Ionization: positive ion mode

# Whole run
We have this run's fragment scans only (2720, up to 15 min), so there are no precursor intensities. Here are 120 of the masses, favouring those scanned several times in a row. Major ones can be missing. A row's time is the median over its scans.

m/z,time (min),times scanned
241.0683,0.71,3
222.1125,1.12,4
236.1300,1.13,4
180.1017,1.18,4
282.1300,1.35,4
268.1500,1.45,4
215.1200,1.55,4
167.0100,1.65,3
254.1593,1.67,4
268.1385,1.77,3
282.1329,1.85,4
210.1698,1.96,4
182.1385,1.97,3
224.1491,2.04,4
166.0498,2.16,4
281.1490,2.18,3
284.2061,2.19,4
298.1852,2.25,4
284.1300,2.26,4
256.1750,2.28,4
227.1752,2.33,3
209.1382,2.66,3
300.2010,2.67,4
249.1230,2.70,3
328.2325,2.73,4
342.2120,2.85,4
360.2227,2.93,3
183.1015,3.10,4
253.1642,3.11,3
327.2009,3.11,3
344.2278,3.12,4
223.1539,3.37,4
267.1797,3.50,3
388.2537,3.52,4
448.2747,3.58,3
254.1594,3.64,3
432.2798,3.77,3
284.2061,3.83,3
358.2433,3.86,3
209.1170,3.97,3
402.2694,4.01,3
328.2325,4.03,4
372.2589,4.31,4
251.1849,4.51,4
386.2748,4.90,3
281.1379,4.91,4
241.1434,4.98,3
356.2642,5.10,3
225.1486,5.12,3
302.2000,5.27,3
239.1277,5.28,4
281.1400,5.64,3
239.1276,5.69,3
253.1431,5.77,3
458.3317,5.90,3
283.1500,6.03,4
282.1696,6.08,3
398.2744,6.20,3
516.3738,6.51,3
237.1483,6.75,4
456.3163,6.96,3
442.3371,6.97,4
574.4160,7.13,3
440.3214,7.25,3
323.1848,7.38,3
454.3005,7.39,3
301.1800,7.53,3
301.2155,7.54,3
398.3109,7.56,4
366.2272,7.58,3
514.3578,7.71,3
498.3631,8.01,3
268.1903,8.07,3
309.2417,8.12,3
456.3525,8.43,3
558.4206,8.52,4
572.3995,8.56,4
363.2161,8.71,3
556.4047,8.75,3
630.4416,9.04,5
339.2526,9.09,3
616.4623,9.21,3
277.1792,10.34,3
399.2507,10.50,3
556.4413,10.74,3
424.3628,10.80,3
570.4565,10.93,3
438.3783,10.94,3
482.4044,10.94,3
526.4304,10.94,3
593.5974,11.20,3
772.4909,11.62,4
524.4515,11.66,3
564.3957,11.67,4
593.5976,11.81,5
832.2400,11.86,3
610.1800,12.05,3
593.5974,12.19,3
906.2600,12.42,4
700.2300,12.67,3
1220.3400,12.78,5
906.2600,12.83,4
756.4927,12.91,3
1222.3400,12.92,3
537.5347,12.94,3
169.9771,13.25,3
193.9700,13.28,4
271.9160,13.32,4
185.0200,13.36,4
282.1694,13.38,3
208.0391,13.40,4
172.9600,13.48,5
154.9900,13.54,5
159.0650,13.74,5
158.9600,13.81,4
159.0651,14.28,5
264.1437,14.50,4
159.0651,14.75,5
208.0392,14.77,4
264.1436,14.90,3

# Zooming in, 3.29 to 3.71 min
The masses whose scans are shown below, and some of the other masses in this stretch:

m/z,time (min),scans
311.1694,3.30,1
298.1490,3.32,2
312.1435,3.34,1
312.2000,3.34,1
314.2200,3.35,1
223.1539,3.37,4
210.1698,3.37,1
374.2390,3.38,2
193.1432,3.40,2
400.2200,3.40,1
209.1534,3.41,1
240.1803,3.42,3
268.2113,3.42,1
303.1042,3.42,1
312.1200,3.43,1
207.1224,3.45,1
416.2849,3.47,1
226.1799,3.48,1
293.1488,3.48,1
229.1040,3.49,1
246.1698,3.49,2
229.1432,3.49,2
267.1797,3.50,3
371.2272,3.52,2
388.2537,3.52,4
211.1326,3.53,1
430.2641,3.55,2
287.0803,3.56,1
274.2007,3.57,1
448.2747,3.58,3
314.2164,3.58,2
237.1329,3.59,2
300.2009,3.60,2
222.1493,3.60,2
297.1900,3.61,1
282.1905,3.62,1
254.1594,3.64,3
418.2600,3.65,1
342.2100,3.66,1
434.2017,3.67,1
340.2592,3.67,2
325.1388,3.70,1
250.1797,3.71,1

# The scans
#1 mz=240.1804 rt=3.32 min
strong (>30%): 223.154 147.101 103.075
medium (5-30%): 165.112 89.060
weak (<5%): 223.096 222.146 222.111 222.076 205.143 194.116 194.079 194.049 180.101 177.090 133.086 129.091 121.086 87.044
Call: Tetraglyme, COCCOCCOCCOCCOC; C10H22O5, [M+NH4]+. No standard was run. (p = 0.95). Likely class: Organooxygen compounds.
Structure candidates for C10H22O5 [M+NH4]+, most likely first: Tetraglyme, COCCOCCOCCOCCOC: 95%; something else: 5%
Peak assignments: 89.060 C4H9O2+ from *COCCOC; 103.075 C5H11O2+ from *CCOCCOC; 147.101 C7H15O3+ from *CCOCCOCCOC; 165.112 C7H17O4+ from *OCCOCCOCCOC; 205.143 C10H21O4+ (H2O + NH3 lost); 223.154 C10H23O5+ (NH3 lost)

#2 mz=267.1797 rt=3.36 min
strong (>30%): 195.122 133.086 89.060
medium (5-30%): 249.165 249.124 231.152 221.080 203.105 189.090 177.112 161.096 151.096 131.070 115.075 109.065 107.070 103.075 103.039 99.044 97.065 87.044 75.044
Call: Formula candidates: C12H27O6+ 0.65. If right, neutral C12H26O6, [M+H]+. If C12H27O6+: fragments: 195.122 C8H19O5+, 177.112 C8H17O4+, 151.096 C6H15O4+, 131.070 C6H11O3+, 115.075 C6H11O2+, 109.065 C7H9O+, 107.070 C4H11O3+, 103.075 C5H11O2+, 103.039 C4H7O3+, 99.044 C5H7O2+, 97.065 C6H9O+, 89.060 C4H9O2+, 87.044 C4H7O2+, 75.044 C3H7O2+. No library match.

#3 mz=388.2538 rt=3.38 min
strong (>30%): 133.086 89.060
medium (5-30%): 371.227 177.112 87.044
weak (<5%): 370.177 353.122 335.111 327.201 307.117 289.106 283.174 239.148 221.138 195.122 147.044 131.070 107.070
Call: Octaethylene glycol, OCCOCCOCCOCCOCCOCCOCCOCCO; C16H34O9, [M+NH4]+. No standard was run. (p = 0.91). Likely class: Organooxygen compounds.
Structure candidates for C16H34O9 [M+NH4]+, most likely first: Octaethylene glycol, OCCOCCOCCOCCOCCOCCOCCOCCO: 91%; something else: 9%
Peak assignments: 87.044 C4H7O2+; 89.060 C4H9O2+ from *CCOCCO; 177.112 C8H17O4+ from *CCOCCOCCOCCO; 371.227 C16H35O9+ (NH3 lost)

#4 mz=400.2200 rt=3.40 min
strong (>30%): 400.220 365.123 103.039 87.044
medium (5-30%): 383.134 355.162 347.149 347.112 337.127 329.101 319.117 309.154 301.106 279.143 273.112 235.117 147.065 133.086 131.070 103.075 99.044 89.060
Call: Losses from the precursor: C2H7N to 355.162. Small ions: 147.065 C6H11O4+, 131.070 C6H11O3+, 103.075 C5H11O2+, 103.039 C4H7O3+, 99.044 C5H7O2+, 89.060 C4H9O2+, 87.044 C4H7O2+. Commonly read as 89.060 (polyethylene glycol unit), though other structures fit. No formula scored well. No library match.

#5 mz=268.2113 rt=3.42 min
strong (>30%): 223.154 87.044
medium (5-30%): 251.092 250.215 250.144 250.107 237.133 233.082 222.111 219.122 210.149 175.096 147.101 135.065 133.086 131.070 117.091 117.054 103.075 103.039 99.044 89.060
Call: Ion C12H30NO5+, likely [M+NH4]+ of C12H26O5; structure open. (p = 0.83).
Peak assignments: 87.044 C4H7O2+; 89.060 C4H9O2+; 99.044 C5H7O2+; 103.039 C4H7O3+; 103.075 C5H11O2+; 117.054 C5H9O3+; 117.091 C6H13O2+; 131.070 C6H11O3+; 135.065 C5H11O4+; 147.101 C7H15O3+; 223.154 C10H23O5+ (C2H7N lost)

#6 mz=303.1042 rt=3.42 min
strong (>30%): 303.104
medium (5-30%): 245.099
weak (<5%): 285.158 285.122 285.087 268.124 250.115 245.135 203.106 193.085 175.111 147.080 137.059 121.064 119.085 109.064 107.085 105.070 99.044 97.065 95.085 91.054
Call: Best ion formula, uncertain: C11H20NaO8+. This scan alone may not settle the call. (p = 0.74).
Peak assignments: 91.054 C7H7+; 95.085 C7H11+; 97.065 C6H9O+; 99.044 C5H7O2+; 105.070 C8H9+; 107.085 C8H11+; 109.064 C7H9O+; 119.085 C9H11+; 121.064 C8H9O+; 137.059 C8H9O2+; 147.080 C10H11O+; 245.099 C9H18NaO6+ (C2H2O2 lost); 303.104 precursor

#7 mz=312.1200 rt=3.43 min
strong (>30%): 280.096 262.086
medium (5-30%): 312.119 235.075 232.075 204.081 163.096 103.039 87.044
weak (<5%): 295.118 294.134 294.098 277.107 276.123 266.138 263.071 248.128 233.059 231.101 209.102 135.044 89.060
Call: Small ions: 163.096 C7H15O4+, 103.039 C4H7O3+, 87.044 C4H7O2+. No formula scored well. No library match.

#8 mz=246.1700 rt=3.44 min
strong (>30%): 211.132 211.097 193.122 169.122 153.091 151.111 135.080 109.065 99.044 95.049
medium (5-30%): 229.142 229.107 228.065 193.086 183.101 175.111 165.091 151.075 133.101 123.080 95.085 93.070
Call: Ion C12H24NO4+, likely [M+NH4]+ of C12H20O4; structure open. (p = 0.98).
Structure candidates for C12H20O4 [M+NH4]+, most likely first: CC(=O)CCC(=O)CCCCCCC(=O)O (in silico): 11%; something else: 89%
Peak assignments: 93.070 C7H9+; 95.049 C6H7O+; 95.085 C7H11+; 99.044 C5H7O2+; 109.065 C7H9O+; 123.080 C8H11O+; 135.080 C9H11O+; 151.075 C9H11O2+; 151.111 C10H15O+; 153.091 C9H13O2+; 165.091 C10H13O2+; 169.122 C10H17O2+ (C2H7NO2 lost); 175.111 C12H15O+; 183.101 C10H15O3+; 193.122 C12H17O2+ (2 H2O + NH3 lost); 211.132 C12H19O3+ (H2O + NH3 lost); 229.142 C12H21O4+ (NH3 lost)

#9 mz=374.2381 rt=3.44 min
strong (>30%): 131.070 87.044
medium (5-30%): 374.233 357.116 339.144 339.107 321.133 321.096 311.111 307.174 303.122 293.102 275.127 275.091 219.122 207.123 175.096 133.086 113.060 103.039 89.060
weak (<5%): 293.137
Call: Best ion formula, uncertain: C15H36NO9+. The call may need more than this one scan. (p = 0.53).
Peak assignments: 87.044 C4H7O2+; 89.060 C4H9O2+; 103.039 C4H7O3+; 113.060 C6H9O2+; 131.070 C6H11O3+; 175.096 C8H15O4+; 307.174 C14H27O7+

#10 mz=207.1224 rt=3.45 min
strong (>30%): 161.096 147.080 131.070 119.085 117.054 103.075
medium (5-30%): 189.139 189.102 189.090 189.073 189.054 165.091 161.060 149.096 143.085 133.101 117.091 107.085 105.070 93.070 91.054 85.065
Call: Best ion formula, uncertain: C9H19O5+.

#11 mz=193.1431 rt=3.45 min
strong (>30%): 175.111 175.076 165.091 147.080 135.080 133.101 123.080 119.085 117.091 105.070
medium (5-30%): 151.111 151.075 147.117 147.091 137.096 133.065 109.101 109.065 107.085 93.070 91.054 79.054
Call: Ion C9H21O4+, likely [M+H]+ of C9H20O4; structure open.

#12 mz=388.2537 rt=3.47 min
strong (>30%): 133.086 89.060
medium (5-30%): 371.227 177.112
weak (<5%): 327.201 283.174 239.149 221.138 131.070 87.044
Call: Octaethylene glycol, OCCOCCOCCOCCOCCOCCOCCOCCO; C16H34O9, [M+NH4]+. No standard was run. (p = 0.91). Likely class: Organooxygen compounds.
Structure candidates for C16H34O9 [M+NH4]+, most likely first: Octaethylene glycol, OCCOCCOCCOCCOCCOCCOCCOCCO: 91%; something else: 9%
Peak assignments: 89.060 C4H9O2+ from *CCOCCO; 177.112 C8H17O4+ from *CCOCCOCCOCCO; 371.227 C16H35O9+ (NH3 lost)

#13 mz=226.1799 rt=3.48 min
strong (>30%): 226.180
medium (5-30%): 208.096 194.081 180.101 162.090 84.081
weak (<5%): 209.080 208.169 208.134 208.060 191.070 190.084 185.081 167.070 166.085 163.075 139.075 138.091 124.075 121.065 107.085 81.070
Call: Best ion formula, uncertain: C13H24NO2+. This ion alone may not settle the call.

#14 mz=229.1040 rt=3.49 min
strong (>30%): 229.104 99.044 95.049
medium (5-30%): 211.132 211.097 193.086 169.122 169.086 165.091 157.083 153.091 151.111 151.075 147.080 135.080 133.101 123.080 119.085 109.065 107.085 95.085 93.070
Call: Best ion formula, uncertain: C9H18NaO5+. This ion alone may not settle the call. (p = 0.71).
Peak assignments: 93.070 C7H9+; 95.049 C6H7O+; 95.085 C7H11+; 99.044 C5H7O2+; 107.085 C8H11+; 109.065 C7H9O+; 119.085 C9H11+; 123.080 C8H11O+; 135.080 C9H11O+; 151.075 C9H11O2+; 153.091 C9H13O2+; 157.083 C6H14NaO3+ (C3H4O2 lost); 169.086 C9H13O3+; 229.104 precursor

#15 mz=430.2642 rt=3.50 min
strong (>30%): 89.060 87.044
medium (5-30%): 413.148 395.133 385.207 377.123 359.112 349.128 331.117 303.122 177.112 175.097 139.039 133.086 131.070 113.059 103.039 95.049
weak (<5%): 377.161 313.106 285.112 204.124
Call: Ion C18H40NO10+, likely [M+NH4]+ of C18H36O10; structure open. (p = 0.95).
Peak assignments: 87.044 C4H7O2+; 89.060 C4H9O2+; 95.049 C6H7O+; 103.039 C4H7O3+; 113.059 C6H9O2+; 131.070 C6H11O3+; 139.039 C7H7O3+; 175.097 C8H15O4+; 177.112 C8H17O4+; 385.207 C16H33O10+ (C2H7N lost)

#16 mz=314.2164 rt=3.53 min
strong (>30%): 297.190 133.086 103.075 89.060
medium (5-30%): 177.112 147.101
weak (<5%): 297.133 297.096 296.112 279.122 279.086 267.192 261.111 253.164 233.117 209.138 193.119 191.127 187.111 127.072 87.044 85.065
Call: Ion C13H32NO7+, likely [M+NH4]+ of C13H28O7; structure open. (p = 0.99).
Structure candidates for C13H28O7 [M+NH4]+, most likely first: hexaethylene glycol monomethyl ether, COCCOCCOCCOCCOCCOCCO: 46%; something else: 54%
Peak assignments: 89.060 C4H9O2+; 103.075 C5H11O2+; 147.101 C7H15O3+; 297.190 C13H29O7+ (NH3 lost)

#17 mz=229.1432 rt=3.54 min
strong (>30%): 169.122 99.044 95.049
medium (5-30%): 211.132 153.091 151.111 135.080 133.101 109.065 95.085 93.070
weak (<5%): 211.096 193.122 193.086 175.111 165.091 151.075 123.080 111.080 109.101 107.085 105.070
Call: Appears at about the same time as scan 8, and together they fit one molecule, C12H20O4, as [M+NH4]+ there and [M+H]+ here. The ion is then C12H21O4+.
Peak assignments: 93.070 C7H9+; 95.049 C6H7O+; 95.085 C7H11+; 99.044 C5H7O2+; 109.065 C7H9O+; 111.080 C7H11O+; 135.080 C9H11O+; 151.111 C10H15O+ (C2H6O3 lost); 153.091 C9H13O2+ (C3H8O2 lost); 169.122 C10H17O2+ (C2H4O2 lost); 175.111 C12H15O+ (3 H2O lost); 193.122 C12H17O2+ (2 H2O lost); 211.132 C12H19O3+ (H2O lost)

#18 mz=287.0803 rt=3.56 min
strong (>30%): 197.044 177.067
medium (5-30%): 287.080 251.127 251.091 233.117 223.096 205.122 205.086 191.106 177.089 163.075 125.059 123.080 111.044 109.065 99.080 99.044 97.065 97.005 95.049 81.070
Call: Likely CCC1(COP(C)(=O)OC)COP(C)(=O)OC1 (C9H20O6P2, [M+H]+). (p = 0.73). Likely class: Organooxygen compounds. This scan alone may not settle the call.
Structure candidates for C9H20O6P2 [M+H]+, most likely first: CCC1(COP(C)(=O)OC)COP(C)(=O)OC1: 73%; something else: 27%
Peak assignments: 81.070 C6H9+; 95.049 C6H7O+; 97.005 CH6O3P+; 97.065 C6H9O+; 99.044 C5H7O2+; 99.080 C6H11O+; 109.065 C7H9O+; 111.044 C6H7O2+; 123.080 C8H11O+; 125.059 C7H9O2+; 177.067 C7H14O3P+ from *CC1(CC)COP(C)(=O)OC1; 287.080 precursor

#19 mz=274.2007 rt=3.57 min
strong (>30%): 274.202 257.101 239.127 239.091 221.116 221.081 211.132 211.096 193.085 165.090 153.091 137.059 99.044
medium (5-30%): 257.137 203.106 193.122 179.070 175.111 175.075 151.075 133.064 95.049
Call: Ion formula C14H28NO4+; adduct and structure open. Much of the strong signal is not assigned to this ion.

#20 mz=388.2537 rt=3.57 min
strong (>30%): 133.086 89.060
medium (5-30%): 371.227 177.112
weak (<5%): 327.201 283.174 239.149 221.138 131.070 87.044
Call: Octaethylene glycol, OCCOCCOCCOCCOCCOCCOCCOCCO; C16H34O9, [M+NH4]+. No standard was run. (p = 0.92). Likely class: Organooxygen compounds.
Structure candidates for C16H34O9 [M+NH4]+, most likely first: Octaethylene glycol, OCCOCCOCCOCCOCCOCCOCCOCCO: 92%; something else: 8%
Peak assignments: 87.044 C4H7O2+; 89.060 C4H9O2+ from *CCOCCO; 177.112 C8H17O4+ from *CCOCCOCCOCCO; 371.227 C16H35O9+ (NH3 lost)

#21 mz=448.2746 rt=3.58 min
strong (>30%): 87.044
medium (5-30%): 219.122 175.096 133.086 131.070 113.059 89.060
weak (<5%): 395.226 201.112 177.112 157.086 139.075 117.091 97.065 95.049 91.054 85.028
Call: Best ion formula, uncertain: C18H42NO11+. (p = 0.66).
Peak assignments: 87.044 C4H7O2+; 89.060 C4H9O2+; 95.049 C6H7O+; 113.059 C6H9O2+; 131.070 C6H11O3+; 175.096 C8H15O4+; 177.112 C8H17O4+; 219.122 C10H19O5+; 395.226 C18H35O9+ (2 H2O + NH3 lost)

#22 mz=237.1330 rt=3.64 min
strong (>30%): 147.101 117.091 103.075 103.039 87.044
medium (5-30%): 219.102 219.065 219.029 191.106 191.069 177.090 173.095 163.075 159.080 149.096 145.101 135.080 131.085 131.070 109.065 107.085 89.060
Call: Ion C10H21O6+, likely [M+H]+ of C10H20O6; structure open. (p = 0.98). Likely class: Carboxylic acids and derivatives.
Peak assignments: 87.044 C4H7O2+; 89.060 C4H9O2+; 103.039 C4H7O3+; 103.075 C5H11O2+; 107.085 C8H11+; 109.065 C7H9O+; 117.091 C6H13O2+; 131.070 C6H11O3+; 135.080 C9H11O+; 147.101 C7H15O3+ (C3H6O3 lost)

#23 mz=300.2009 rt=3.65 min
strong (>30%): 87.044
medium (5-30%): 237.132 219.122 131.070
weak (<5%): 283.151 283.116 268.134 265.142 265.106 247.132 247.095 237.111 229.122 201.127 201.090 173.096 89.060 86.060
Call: Tentatively Hexaethylene glycol, OCCOCCOCCOCCOCCOCCO (C12H26O7, [M+NH4]+). (p = 0.61).
Structure candidates for C12H26O7 [M+NH4]+, most likely first: Hexaethylene glycol, OCCOCCOCCOCCOCCOCCO: 61%; something else: 39%
Peak assignments: 87.044 C4H7O2+; 131.070 C6H11O3+; 219.122 C10H19O5+; 237.132 C10H21O6+

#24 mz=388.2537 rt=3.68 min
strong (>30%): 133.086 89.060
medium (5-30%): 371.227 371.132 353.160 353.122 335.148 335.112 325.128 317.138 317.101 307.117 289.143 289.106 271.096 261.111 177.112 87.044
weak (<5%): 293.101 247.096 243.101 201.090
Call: Likely Octaethylene glycol, OCCOCCOCCOCCOCCOCCOCCOCCO (C16H34O9, [M+NH4]+). (p = 0.83).
Structure candidates for C16H34O9 [M+NH4]+, most likely first: Octaethylene glycol, OCCOCCOCCOCCOCCOCCOCCOCCO: 83%; something else: 17%
Peak assignments: 87.044 C4H7O2+; 89.060 C4H9O2+ from *CCOCCO; 177.112 C8H17O4+ from *CCOCCOCCOCCO; 201.090 C13H13O2+; 371.227 C16H35O9+ (NH3 lost)

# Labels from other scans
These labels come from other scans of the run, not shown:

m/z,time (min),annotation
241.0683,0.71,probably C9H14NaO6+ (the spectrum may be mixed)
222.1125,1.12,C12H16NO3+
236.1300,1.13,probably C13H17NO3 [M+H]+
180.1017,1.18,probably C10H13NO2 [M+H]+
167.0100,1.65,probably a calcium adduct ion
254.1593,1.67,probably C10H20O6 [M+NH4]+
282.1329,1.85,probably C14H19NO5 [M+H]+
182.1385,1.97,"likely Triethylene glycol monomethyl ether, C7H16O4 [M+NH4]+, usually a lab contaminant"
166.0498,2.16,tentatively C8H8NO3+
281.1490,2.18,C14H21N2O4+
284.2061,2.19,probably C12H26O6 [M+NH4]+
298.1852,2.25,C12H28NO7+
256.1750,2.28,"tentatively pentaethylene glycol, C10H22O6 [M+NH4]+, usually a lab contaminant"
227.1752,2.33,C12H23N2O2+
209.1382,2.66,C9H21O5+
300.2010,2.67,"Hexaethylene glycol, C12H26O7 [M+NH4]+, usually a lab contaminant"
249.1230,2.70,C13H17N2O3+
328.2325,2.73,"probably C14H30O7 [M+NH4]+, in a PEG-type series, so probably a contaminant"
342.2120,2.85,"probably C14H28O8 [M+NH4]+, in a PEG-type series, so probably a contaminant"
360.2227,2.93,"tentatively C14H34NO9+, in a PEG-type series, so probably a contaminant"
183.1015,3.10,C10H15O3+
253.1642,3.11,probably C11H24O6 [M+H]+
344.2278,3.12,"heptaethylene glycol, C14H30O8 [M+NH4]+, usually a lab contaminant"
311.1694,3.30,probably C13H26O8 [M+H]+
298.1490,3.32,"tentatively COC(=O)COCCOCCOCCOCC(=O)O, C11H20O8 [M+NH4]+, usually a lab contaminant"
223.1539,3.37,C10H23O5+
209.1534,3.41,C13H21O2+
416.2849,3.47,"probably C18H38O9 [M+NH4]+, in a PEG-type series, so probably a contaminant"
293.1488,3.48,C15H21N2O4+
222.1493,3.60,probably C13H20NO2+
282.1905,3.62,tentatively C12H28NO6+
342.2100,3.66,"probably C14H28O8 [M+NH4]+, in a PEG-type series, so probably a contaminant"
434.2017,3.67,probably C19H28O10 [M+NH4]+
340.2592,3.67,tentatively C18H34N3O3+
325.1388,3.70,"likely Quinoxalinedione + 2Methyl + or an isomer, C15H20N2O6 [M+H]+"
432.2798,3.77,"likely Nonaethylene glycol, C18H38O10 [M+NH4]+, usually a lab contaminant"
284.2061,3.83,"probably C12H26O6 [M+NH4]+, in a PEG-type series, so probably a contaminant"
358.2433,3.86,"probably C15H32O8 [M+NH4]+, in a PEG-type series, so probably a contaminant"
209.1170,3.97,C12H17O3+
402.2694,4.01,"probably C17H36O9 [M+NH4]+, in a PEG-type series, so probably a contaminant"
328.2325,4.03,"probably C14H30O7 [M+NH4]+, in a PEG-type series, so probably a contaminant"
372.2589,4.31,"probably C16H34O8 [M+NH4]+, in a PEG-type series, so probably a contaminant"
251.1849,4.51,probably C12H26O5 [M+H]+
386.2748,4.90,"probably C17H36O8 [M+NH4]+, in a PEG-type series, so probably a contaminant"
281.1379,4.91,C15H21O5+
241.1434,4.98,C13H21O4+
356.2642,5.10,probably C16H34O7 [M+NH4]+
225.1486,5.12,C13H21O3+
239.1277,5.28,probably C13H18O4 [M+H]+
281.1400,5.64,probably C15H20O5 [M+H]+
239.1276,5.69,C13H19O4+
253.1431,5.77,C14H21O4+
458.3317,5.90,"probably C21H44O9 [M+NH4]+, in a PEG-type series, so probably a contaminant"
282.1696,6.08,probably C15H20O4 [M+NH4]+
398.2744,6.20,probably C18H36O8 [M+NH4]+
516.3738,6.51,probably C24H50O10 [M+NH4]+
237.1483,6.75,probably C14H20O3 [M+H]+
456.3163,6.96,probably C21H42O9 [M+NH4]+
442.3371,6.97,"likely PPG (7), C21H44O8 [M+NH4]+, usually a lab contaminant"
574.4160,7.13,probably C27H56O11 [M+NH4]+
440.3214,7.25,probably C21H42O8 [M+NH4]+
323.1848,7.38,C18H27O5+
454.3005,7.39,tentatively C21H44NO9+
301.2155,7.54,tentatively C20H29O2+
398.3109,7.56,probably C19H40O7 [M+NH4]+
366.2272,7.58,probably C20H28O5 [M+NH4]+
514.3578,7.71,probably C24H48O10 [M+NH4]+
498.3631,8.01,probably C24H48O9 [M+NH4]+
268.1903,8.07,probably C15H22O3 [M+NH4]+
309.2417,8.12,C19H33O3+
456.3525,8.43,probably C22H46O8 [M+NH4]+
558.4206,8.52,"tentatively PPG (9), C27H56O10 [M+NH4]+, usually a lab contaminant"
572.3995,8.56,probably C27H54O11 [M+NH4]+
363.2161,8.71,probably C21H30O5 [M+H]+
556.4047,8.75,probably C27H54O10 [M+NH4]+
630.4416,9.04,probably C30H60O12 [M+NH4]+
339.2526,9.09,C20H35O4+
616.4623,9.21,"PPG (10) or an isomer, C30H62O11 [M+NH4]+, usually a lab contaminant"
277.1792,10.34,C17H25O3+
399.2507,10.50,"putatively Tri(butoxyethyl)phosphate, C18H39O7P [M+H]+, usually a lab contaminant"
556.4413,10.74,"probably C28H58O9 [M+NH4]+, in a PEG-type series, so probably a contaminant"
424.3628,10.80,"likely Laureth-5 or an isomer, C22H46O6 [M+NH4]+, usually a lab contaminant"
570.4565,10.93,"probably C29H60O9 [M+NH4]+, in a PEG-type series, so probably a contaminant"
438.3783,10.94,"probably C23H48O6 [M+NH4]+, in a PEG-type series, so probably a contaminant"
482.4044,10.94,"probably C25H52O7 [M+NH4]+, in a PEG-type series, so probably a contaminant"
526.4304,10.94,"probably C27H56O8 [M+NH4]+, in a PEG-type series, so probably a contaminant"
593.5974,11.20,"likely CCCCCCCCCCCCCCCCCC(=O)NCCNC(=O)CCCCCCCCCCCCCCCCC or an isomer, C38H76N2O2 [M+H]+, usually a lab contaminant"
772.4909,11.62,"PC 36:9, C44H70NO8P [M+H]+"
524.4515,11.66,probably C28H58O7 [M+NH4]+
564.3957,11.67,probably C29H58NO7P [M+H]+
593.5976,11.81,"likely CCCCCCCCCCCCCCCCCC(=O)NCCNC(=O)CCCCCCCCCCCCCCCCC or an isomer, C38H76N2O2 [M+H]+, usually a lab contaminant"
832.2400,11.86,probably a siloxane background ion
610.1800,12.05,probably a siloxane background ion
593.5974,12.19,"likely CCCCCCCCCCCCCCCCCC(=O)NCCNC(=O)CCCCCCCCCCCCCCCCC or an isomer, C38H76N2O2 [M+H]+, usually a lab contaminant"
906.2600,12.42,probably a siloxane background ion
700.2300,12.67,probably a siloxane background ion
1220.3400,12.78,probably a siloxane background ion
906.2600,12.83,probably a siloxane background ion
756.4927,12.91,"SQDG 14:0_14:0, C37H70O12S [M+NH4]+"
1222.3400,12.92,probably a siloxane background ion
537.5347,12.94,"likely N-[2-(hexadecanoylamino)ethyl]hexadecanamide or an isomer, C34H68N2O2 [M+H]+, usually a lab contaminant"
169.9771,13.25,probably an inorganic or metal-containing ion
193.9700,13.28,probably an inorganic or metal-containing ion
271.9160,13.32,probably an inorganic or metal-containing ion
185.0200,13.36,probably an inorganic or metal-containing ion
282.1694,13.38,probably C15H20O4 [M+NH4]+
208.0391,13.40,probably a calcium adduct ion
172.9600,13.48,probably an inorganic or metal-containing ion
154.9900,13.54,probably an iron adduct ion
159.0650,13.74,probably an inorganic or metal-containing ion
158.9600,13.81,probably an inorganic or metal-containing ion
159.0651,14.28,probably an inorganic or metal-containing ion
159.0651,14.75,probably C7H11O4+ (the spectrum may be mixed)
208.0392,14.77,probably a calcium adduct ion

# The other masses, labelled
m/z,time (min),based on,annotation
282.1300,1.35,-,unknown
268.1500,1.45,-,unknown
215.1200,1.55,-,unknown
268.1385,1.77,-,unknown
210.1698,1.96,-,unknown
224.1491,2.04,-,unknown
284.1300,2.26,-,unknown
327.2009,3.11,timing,"probably [M+H]+ of the molecule that gives 344.2278 (heptaethylene glycol), usually a lab contaminant"
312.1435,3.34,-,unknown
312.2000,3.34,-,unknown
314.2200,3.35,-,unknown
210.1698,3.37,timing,probably [M+NH4]+ of the molecule that gives 193.1432 (C9H20O4)
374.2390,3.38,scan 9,tentatively C15H36NO9+
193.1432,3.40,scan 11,probably C9H20O4 [M+H]+
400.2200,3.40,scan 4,unknown
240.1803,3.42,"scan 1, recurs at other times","Tetraglyme, C10H22O5 [M+NH4]+, usually a lab contaminant (perhaps background, or a peak's tail)"
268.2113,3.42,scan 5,probably C12H26O5 [M+NH4]+
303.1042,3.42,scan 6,tentatively C11H20NaO8+
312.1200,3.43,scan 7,unknown
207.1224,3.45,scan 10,tentatively C9H19O5+
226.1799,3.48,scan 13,tentatively C13H24NO2+
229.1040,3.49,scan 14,tentatively C9H18NaO5+
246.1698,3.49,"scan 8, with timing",probably [M+NH4]+ of the molecule that gives 229.1432 (C12H20O4)
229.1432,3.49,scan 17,probably C12H20O4 [M+H]+
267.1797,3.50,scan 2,unknown
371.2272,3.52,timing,"probably [M+H]+ of the molecule that gives 388.2537 (Octaethylene glycol), usually a lab contaminant"
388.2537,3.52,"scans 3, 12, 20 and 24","Octaethylene glycol, C16H34O9 [M+NH4]+, usually a lab contaminant"
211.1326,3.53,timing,probably [M+H-H2O]+ of the molecule that gives 229.1432 (C12H20O4)
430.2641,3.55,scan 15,"probably C18H36O10 [M+NH4]+, in a PEG-type series, so probably a contaminant"
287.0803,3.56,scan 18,"likely CCC1(COP(C)(=O)OC)COP(C)(=O)OC1, C9H20O6P2 [M+H]+, usually a lab contaminant"
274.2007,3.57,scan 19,probably C14H28NO4+ (the spectrum may be mixed)
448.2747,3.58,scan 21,"tentatively C18H42NO11+, in a PEG-type series, so probably a contaminant"
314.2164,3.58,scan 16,"probably C13H28O7 [M+NH4]+, in a PEG-type series, so probably a contaminant"
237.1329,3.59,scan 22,probably C10H20O6 [M+H]+
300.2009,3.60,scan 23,"tentatively Hexaethylene glycol, C12H26O7 [M+NH4]+, usually a lab contaminant"
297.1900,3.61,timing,"probably [M+H]+ of the molecule that gives 314.2164 (C13H28O7), in a PEG-type series, so probably a contaminant"
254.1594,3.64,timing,probably [M+NH4]+ of the molecule that gives 237.1329 (C10H20O6)
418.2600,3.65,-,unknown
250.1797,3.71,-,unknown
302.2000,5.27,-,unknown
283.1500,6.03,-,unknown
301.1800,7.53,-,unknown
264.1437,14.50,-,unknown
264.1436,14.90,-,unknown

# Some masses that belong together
- At 3.12 min, 2 masses probably come from one molecule, heptaethylene glycol (C14H30O8), usually a lab contaminant: 344.2278 [M+NH4]+ and 327.2009 [M+H]+.
- At 3.40 min, 2 masses probably come from one molecule, C9H20O4: 193.1432 [M+H]+ and 210.1698 [M+NH4]+.
- At 3.49 min, 3 masses probably come from one molecule, C12H20O4: 229.1432 [M+H]+, 246.1698 [M+NH4]+ and 211.1326 [M+H-H2O]+.
- At 3.52 min, 2 masses probably come from one molecule, Octaethylene glycol (C16H34O9), usually a lab contaminant: 388.2537 [M+NH4]+ and 371.2272 [M+H]+.
- At 3.58 min, 2 masses probably come from one molecule, C13H28O7, in a PEG-type series, so probably a contaminant: 314.2164 [M+NH4]+ and 297.1900 [M+H]+.
- At 3.59 min, 2 masses probably come from one molecule, C10H20O6: 237.1329 [M+H]+ and 254.1594 [M+NH4]+.